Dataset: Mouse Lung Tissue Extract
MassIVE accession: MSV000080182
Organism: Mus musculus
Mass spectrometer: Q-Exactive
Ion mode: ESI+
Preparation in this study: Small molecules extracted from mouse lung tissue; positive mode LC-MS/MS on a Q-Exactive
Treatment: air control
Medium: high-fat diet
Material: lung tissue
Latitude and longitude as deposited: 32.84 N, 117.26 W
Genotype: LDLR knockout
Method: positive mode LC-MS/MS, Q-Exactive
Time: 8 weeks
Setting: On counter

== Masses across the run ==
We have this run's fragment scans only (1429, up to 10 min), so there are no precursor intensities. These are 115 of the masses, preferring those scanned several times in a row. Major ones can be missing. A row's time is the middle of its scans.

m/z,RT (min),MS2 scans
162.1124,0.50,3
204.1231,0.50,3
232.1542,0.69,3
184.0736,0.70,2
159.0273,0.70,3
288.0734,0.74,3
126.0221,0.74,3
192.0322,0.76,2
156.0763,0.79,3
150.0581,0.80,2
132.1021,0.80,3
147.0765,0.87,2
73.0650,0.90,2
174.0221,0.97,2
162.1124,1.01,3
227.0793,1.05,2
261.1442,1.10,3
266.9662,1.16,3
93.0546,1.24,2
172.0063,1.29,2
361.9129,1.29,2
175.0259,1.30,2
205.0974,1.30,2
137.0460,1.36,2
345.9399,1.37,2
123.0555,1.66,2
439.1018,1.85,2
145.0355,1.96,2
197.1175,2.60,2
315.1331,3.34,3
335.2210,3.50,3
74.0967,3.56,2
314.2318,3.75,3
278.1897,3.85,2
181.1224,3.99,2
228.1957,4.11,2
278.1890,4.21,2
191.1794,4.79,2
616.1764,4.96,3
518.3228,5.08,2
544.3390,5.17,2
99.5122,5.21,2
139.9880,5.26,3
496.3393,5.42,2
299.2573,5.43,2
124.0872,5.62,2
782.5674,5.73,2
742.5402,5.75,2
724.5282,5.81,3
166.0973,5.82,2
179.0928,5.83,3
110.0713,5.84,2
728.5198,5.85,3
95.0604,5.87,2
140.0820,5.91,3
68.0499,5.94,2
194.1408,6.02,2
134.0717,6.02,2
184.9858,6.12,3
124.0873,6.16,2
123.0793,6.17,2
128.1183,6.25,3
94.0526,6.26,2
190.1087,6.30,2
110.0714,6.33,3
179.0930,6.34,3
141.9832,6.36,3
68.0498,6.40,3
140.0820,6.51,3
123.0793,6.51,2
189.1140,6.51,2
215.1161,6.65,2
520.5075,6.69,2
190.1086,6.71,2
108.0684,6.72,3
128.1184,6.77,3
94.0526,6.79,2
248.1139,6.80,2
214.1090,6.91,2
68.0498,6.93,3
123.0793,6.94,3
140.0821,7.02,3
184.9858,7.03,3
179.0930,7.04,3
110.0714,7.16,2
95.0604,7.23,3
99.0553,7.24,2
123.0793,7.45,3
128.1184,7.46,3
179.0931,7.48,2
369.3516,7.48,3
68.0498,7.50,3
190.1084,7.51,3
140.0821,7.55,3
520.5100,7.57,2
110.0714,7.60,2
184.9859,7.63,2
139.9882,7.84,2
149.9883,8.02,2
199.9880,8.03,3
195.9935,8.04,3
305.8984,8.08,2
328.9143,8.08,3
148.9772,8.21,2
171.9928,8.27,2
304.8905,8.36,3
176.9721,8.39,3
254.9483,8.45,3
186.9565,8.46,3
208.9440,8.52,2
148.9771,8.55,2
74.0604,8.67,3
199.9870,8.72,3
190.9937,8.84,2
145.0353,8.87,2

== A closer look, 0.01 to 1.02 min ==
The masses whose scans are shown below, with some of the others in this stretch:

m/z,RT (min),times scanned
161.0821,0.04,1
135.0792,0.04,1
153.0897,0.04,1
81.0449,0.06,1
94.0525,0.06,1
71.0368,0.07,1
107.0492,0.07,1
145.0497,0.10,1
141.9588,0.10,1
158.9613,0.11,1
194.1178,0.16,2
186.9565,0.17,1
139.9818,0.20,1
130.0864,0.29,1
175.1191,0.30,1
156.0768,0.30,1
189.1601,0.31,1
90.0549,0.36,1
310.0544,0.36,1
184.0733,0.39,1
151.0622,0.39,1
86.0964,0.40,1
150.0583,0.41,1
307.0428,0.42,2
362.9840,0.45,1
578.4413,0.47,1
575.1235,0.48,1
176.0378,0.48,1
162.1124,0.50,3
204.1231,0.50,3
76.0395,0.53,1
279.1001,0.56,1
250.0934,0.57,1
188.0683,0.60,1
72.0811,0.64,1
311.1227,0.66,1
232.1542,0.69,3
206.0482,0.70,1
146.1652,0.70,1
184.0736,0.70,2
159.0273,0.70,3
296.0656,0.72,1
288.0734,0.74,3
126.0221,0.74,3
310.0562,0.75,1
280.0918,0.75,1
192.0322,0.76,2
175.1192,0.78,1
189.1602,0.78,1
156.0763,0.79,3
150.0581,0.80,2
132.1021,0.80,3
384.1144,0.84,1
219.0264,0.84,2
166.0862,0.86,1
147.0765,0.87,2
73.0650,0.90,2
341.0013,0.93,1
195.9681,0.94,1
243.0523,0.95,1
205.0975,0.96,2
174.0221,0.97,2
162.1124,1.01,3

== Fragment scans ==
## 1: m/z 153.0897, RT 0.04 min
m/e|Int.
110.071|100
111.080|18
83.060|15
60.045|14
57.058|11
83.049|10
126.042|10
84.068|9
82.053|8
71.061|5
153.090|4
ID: Ion C9H13O2+, likely [M+H]+ of C9H12O2; structure open.

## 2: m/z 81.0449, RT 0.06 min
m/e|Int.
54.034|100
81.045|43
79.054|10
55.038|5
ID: Ion C4H5N2+, likely [M+H]+ of C4H4N2; structure open. Estimated probability 0.83.
Possible structures for C4H4N2 [M+H]+ (probability):
Pyrazine, c1cnccn1 0.14
Pyrimidine, c1cncnc1 0.14
Pyridazine, c1ccnnc1 0.04
not listed 0.68
Peak assignments:
54.034 C3H4N+ loss of HCN
81.045 C4H5N2+ precursor

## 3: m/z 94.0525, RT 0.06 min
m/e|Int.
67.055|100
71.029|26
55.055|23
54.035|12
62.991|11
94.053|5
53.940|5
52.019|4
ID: By mass alone: 54.035 C3H4N+. Formula: undetermined. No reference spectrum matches.

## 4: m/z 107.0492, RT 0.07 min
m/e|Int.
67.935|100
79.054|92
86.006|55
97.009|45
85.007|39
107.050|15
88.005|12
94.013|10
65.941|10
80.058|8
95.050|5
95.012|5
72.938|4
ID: Composition C7H7O+; not identified further. Much of the strong signal is not assigned to this ion.

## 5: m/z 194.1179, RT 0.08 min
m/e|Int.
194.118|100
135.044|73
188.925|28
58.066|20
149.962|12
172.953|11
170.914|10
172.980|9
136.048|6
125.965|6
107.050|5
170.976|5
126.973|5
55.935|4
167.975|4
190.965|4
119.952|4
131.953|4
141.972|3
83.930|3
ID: Ion C11H16NO2+, likely [M+H]+ of C11H15NO2; structure open. A better scan would help confirm this. Estimated probability 0.76.
Peak assignments:
58.066 C3H8N+
107.050 C7H7O+ loss of C4H9NO
135.044 C8H7O2+ loss of C3H9N
194.118 C11H16NO2+ precursor

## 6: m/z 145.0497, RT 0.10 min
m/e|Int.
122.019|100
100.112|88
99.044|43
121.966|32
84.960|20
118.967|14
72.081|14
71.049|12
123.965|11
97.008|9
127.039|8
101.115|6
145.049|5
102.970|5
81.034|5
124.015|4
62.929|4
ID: Composition C6H9O4+; not identified further. Much of the strong signal is not assigned to this ion.

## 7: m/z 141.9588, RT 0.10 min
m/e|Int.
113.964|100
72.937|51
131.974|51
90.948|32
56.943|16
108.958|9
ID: Reads as inorganic or metal-containing ion. Estimated probability 0.80.

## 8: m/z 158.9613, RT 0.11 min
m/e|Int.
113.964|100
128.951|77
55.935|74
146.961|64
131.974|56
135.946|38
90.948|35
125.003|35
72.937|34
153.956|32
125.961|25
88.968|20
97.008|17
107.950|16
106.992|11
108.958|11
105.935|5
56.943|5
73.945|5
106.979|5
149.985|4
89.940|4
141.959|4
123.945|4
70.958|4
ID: Reads as salt cluster ion. Estimated probability 0.80.

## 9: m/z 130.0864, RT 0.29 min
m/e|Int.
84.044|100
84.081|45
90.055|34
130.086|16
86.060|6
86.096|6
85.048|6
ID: Ion C6H12NO2+, likely [M+H]+ of C6H11NO2; structure open. Estimated probability 0.94. Likely class: Carboxylic acids and derivatives.
Possible structures for C6H11NO2 [M+H]+ (probability):
Pipecolic acid, O=C(O)C1CCCCN1 0.33
not listed 0.67
Peak assignments:
84.044 C4H6NO+ loss of C2H6O
84.081 C5H10N+ loss of CH2O2
86.060 C4H8NO+ loss of C2H4O
86.096 C5H12N+ loss of CO2
90.055 C3H8NO2+ loss of C3H4
130.086 C6H12NO2+ precursor

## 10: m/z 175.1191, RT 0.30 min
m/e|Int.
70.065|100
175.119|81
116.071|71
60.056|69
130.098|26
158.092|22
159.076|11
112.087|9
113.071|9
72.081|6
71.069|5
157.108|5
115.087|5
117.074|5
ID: Arginine, C6H14N4O2, [M+H]+, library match (level 2). SMILES N=C(N)NCCCC(N)C(=O)O. Belongs to Organic acids and derivatives > Carboxylic acids and derivatives.
Peak assignments:
70.065 C4H8N+
72.081 C4H10N+
112.087 C5H10N3+ loss of CH5NO2
113.071 C5H9N2O+ loss of CH6N2O
115.087 C5H11N2O+ loss of CH4N2O
116.071 C5H10NO2+ (*CCCC(N)C(=O)O)
130.098 C5H12N3O+ loss of CH3NO
157.108 C6H13N4O+ loss of H2O
158.092 C6H12N3O2+ loss of NH3
175.119 C6H15N4O2+ precursor

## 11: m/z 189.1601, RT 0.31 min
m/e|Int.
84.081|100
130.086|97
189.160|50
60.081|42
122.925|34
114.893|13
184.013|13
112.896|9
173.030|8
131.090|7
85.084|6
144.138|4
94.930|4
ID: Composition C9H21N2O2+; not identified further. Estimated probability 1.00. Likely class: Carboxylic acids and derivatives.
Peak assignments:
60.081 C3H10N+
84.081 C5H10N+
130.086 C6H12NO2+ loss of C3H9N
144.138 C8H18NO+ loss of CH3NO
189.160 C9H21N2O2+ precursor

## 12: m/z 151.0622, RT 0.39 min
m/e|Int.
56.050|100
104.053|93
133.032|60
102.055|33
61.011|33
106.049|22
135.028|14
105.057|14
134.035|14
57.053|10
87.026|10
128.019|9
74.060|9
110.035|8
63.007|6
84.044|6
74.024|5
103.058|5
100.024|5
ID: Likely Methionine, CSCCC(N)C(=O)O (C5H11NO2S, [M+H]+). Estimated probability 0.86. Likely class: Carboxylic acids and derivatives. What was isolated is the M+1 isotope of that ion.

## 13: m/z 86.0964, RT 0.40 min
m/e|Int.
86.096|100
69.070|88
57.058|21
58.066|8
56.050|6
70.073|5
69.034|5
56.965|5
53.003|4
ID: Composition C5H12N+; not identified further. Possibly formed in the source. Estimated probability 1.00.
Peak assignments:
56.050 C3H6N+ loss of C2H6
58.066 C3H8N+ loss of C2H4
69.070 C5H9+ loss of NH3
86.096 C5H12N+ precursor

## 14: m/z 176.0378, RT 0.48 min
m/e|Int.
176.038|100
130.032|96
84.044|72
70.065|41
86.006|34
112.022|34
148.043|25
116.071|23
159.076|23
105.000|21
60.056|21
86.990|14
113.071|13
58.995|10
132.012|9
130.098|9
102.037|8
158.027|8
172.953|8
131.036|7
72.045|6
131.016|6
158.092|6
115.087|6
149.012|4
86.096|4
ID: Composition C6H10NO3S+; not identified further. Estimated probability 0.99. Likely class: Carboxylic acids and derivatives.
Possible structures (probability):
2-acetyl-1,3-thiazolidine-4-carboxylic acid, CC(=O)C1NC(C(=O)O)CS1 as [M+H]+ 0.13
Lactoylcysteine, CC(O)C(=O)NC(CS)C(=O)O as [M+H-H2O]+ 0.03
not listed 0.84
Peak assignments:
58.995 C2H3S+
70.065 C4H8N+
72.045 C3H6NO+
84.044 C4H6NO+ loss of C2H4O2S
86.006 C3H4NS+ loss of C3H6O3
86.990 C3H3OS+ loss of C3H7NO2
102.037 C4H8NS+ loss of C2H2O3
105.000 C3H5O2S+ loss of C3H5NO
112.022 C5H6NS+ loss of CH2O2 + H2O
116.071 C5H10NO2+ loss of COS
130.032 C5H8NOS+ loss of CH2O2
131.016 C5H7O2S+ loss of CH3NO
132.012 C4H6NO2S+ loss of C2H4O
148.043 C5H10NO2S+ loss of CO
158.027 C6H8NO2S+ loss of H2O
176.038 C6H10NO3S+ precursor

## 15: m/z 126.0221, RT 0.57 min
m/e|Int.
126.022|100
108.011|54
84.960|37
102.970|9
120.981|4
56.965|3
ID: C2H7NO3S, seen as [M+H]+; assigned to Taurine, NCCS(=O)(=O)O. Estimated probability 0.90. Likely class: Organic sulfonic acids and derivatives.
Possible structures for C2H7NO3S [M+H]+ (probability):
Taurine, NCCS(=O)(=O)O 0.90
not listed 0.10
Peak assignments:
108.011 C2H6NO2S+ loss of H2O
126.022 C2H8NO3S+ precursor

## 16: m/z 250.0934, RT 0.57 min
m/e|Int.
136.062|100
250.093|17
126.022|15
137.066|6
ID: Composition C10H12N5O3+; not identified further. Estimated probability 1.00.
Peak assignments:
136.062 C5H6N5+
250.093 C10H12N5O3+ precursor

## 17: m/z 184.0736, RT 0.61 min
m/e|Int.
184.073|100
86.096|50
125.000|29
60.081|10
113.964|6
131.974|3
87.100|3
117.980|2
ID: [M+H]+, C5H14NO4P, P(=O)([O-])(O)OCC[N+](C)(C)C, Phosphocholine [level 2]. Belongs to Organic nitrogen compounds > Organonitrogen compounds.
Peak assignments:
60.081 C3H10N+ protonated trimethylamine
86.096 C5H12N+ loss of H3PO4
125.000 C2H6O4P+ loss of C3H9N
184.073 C5H15NO4P+ precursor

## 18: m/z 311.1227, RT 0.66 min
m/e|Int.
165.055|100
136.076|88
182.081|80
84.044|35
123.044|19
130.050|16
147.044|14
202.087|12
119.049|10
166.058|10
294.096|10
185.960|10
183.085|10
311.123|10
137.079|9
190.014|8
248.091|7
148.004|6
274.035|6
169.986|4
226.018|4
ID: [M+H]+, C14H18N2O6, NC(CCC(O)=NC(Cc1ccc(O)cc1)C(=O)O)C(=O)O, Glutamyltyrosine [level 2]. Class: Carboxylic acids and derivatives.
Peak assignments:
84.044 C4H6NO+
119.049 C8H7O+
123.044 C7H7O2+
130.050 C5H8NO3+
136.076 C8H10NO+ tyrosine immonium
147.044 C9H7O2+
165.055 C9H9O3+ (*C(Cc1ccc(O)cc1)C(=O)O)
182.081 C9H12NO3+
202.087 C12H12NO2+
248.091 C13H14NO4+ loss of CH5NO2
294.096 C14H16NO6+ loss of NH3
311.123 C14H19N2O6+ precursor

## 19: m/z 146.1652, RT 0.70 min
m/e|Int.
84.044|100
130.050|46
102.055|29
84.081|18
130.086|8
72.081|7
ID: Composition C7H20N3+; not identified further. Much of the strong signal is not assigned to this ion.

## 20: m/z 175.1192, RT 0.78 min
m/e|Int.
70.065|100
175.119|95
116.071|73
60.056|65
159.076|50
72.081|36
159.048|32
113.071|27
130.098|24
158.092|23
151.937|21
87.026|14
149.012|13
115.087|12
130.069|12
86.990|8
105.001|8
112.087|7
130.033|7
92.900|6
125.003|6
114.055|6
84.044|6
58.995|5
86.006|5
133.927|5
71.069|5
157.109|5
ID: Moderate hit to Arginine, N=C(N)NCCCC(N)C(=O)O; C6H14N4O2 as [M+H]+. The formula is firmer than the structure. (Organic acids and derivatives / Carboxylic acids and derivatives).
Peak assignments:
70.065 C4H8N+
72.081 C4H10N+
112.087 C5H10N3+ loss of CH5NO2
113.071 C5H9N2O+ loss of CH6N2O
115.087 C5H11N2O+ loss of CH4N2O
116.071 C5H10NO2+ loss of CH5N3
130.098 C5H12N3O+ loss of CH3NO
157.109 C6H13N4O+ loss of H2O
158.092 C6H12N3O2+ loss of NH3
175.119 C6H15N4O2+ precursor

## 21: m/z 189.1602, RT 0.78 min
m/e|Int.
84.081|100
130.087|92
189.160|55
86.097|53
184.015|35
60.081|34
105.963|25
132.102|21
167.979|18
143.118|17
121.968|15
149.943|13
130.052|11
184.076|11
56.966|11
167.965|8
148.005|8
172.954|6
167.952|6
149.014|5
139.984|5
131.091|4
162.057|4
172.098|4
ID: Composition C9H21N2O2+; not identified further. Estimated probability 1.00. Likely class: Carboxylic acids and derivatives.
Peak assignments:
60.081 C3H10N+
84.081 C5H10N+
86.097 C5H12N+
130.087 C6H12NO2+ loss of C3H9N
132.102 C6H14NO2+ loss of C3H7N
143.118 C7H15N2O+ loss of C2H6O
189.160 C9H21N2O2+ precursor

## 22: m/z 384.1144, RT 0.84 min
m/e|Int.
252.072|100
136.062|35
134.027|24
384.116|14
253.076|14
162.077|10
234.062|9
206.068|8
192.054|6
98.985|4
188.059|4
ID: C14H17N5O8, [M+H]+: S-N6-succinyladenosine or an isomer (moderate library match). O=C(O)CC(Nc1ncnc2c1ncn2C1OC(CO)C(O)C1O)C(=O)O. Class: Purine nucleosides.
Peak assignments:
136.062 C5H6N5+
206.068 C8H8N5O2+
252.072 C9H10N5O4+
384.116 C14H18N5O8+ precursor

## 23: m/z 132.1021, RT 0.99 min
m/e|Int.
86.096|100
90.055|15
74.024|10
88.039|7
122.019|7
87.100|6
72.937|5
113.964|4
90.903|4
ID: Ion C6H14NO2+, likely [M+H]+ of C6H13NO2; structure open. Estimated probability 0.96. Likely class: Carboxylic acids and derivatives.
Possible structures for C6H13NO2 [M+H]+ (probability):
Leucine, CC(C)CC(N)C(=O)O 0.29
Isoleucine, CCC(C)C(N)C(=O)O 0.13
Norleucine, CCCCC(N)C(=O)O 0.03
not listed 0.55
Peak assignments:
74.024 C2H4NO2+ loss of C4H10
86.096 C5H12N+ loss of CH2O2
88.039 C3H6NO2+ loss of C3H8
90.055 C3H8NO2+ loss of C3H6

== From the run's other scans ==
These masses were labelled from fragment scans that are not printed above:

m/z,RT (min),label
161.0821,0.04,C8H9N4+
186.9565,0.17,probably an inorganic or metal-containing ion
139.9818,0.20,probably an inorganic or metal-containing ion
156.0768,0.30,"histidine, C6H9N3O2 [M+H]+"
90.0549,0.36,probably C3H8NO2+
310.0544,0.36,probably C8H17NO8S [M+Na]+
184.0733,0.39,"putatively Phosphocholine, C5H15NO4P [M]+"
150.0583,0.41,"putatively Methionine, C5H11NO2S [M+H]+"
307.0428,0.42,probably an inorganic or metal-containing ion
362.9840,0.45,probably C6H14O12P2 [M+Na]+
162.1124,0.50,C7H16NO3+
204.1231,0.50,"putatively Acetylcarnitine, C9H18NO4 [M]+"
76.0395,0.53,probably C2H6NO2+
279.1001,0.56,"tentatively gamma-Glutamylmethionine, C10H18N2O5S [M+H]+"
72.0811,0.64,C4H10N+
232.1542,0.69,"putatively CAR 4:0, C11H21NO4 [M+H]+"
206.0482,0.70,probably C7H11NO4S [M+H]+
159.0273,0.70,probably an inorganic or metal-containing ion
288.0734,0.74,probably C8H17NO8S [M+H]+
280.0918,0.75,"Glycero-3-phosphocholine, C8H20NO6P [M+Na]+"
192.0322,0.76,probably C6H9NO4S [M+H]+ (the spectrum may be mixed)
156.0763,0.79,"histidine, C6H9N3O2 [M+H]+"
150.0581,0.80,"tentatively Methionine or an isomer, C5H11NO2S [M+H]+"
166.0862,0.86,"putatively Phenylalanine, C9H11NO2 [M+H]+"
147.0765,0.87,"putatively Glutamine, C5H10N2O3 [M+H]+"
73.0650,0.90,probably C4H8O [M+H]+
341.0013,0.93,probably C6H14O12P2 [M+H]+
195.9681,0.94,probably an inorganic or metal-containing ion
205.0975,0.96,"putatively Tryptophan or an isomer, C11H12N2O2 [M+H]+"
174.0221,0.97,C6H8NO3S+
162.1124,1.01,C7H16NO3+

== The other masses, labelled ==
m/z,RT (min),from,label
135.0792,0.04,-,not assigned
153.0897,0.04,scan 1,probably C9H12O2 [M+H]+
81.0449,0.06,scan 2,probably C4H4N2 [M+H]+
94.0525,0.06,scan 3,not assigned
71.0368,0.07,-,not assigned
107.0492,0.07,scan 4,probably C7H7O+ (the spectrum may be mixed)
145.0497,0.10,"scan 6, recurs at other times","probably C6H9O4+ (the spectrum may be mixed) (perhaps background, or a peak's tail)"
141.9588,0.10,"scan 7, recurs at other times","probably an inorganic or metal-containing ion (perhaps background, or a peak's tail)"
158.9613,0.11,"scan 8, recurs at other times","probably a salt cluster ion (perhaps background, or a peak's tail)"
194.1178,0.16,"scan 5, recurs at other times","probably C11H15NO2 [M+H]+ (perhaps background, or a peak's tail)"
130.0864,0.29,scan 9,probably C6H11NO2 [M+H]+
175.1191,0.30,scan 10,"putatively Arginine, C6H14N4O2 [M+H]+"
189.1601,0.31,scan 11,C9H21N2O2+
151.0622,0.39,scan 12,perhaps an isotope peak of C5H12NO2S+
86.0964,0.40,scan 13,C5H12N+
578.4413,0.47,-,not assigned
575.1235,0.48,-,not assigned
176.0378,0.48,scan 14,C6H10NO3S+
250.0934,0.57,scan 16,C10H12N5O3+
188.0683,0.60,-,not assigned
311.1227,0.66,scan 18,"putatively Glutamyltyrosine, C14H18N2O6 [M+H]+"
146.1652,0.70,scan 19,probably C7H20N3+ (the spectrum may be mixed)
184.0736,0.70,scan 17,"putatively Phosphocholine, C5H14NO4P [M+H]+"
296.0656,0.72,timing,probably [M+K]+ of the molecule that gives 280.0918 (Glycero-3-phosphocholine)
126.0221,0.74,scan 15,"Taurine, C2H7NO3S [M+H]+"
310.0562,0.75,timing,probably [M+Na]+ of the molecule that gives 288.0734 (C8H17NO8S)
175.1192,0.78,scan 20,"tentatively Arginine or an isomer, C6H14N4O2 [M+H]+"
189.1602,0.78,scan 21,C9H21N2O2+
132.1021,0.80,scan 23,probably C6H13NO2 [M+H]+
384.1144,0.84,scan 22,"tentatively S-N6-succinyladenosine or an isomer, C14H17N5O8 [M+H]+"
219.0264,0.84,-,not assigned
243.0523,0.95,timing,probably [M+K]+ of the molecule that gives 205.0975 (putatively Tryptophan or an isomer)

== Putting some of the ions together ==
- At 0.74 min, 2 masses probably come from one molecule, C8H17NO8S: 288.0734 [M+H]+ and 310.0562 [M+Na]+.
- At 0.75 min, 2 masses probably come from one molecule, Glycero-3-phosphocholine (C8H20NO6P): 280.0918 [M+Na]+ and 296.0656 [M+K]+.
- At 0.96 min, 2 masses probably come from one molecule, putatively Tryptophan or an isomer (C11H12N2O2): 205.0975 [M+H]+ and 243.0523 [M+K]+.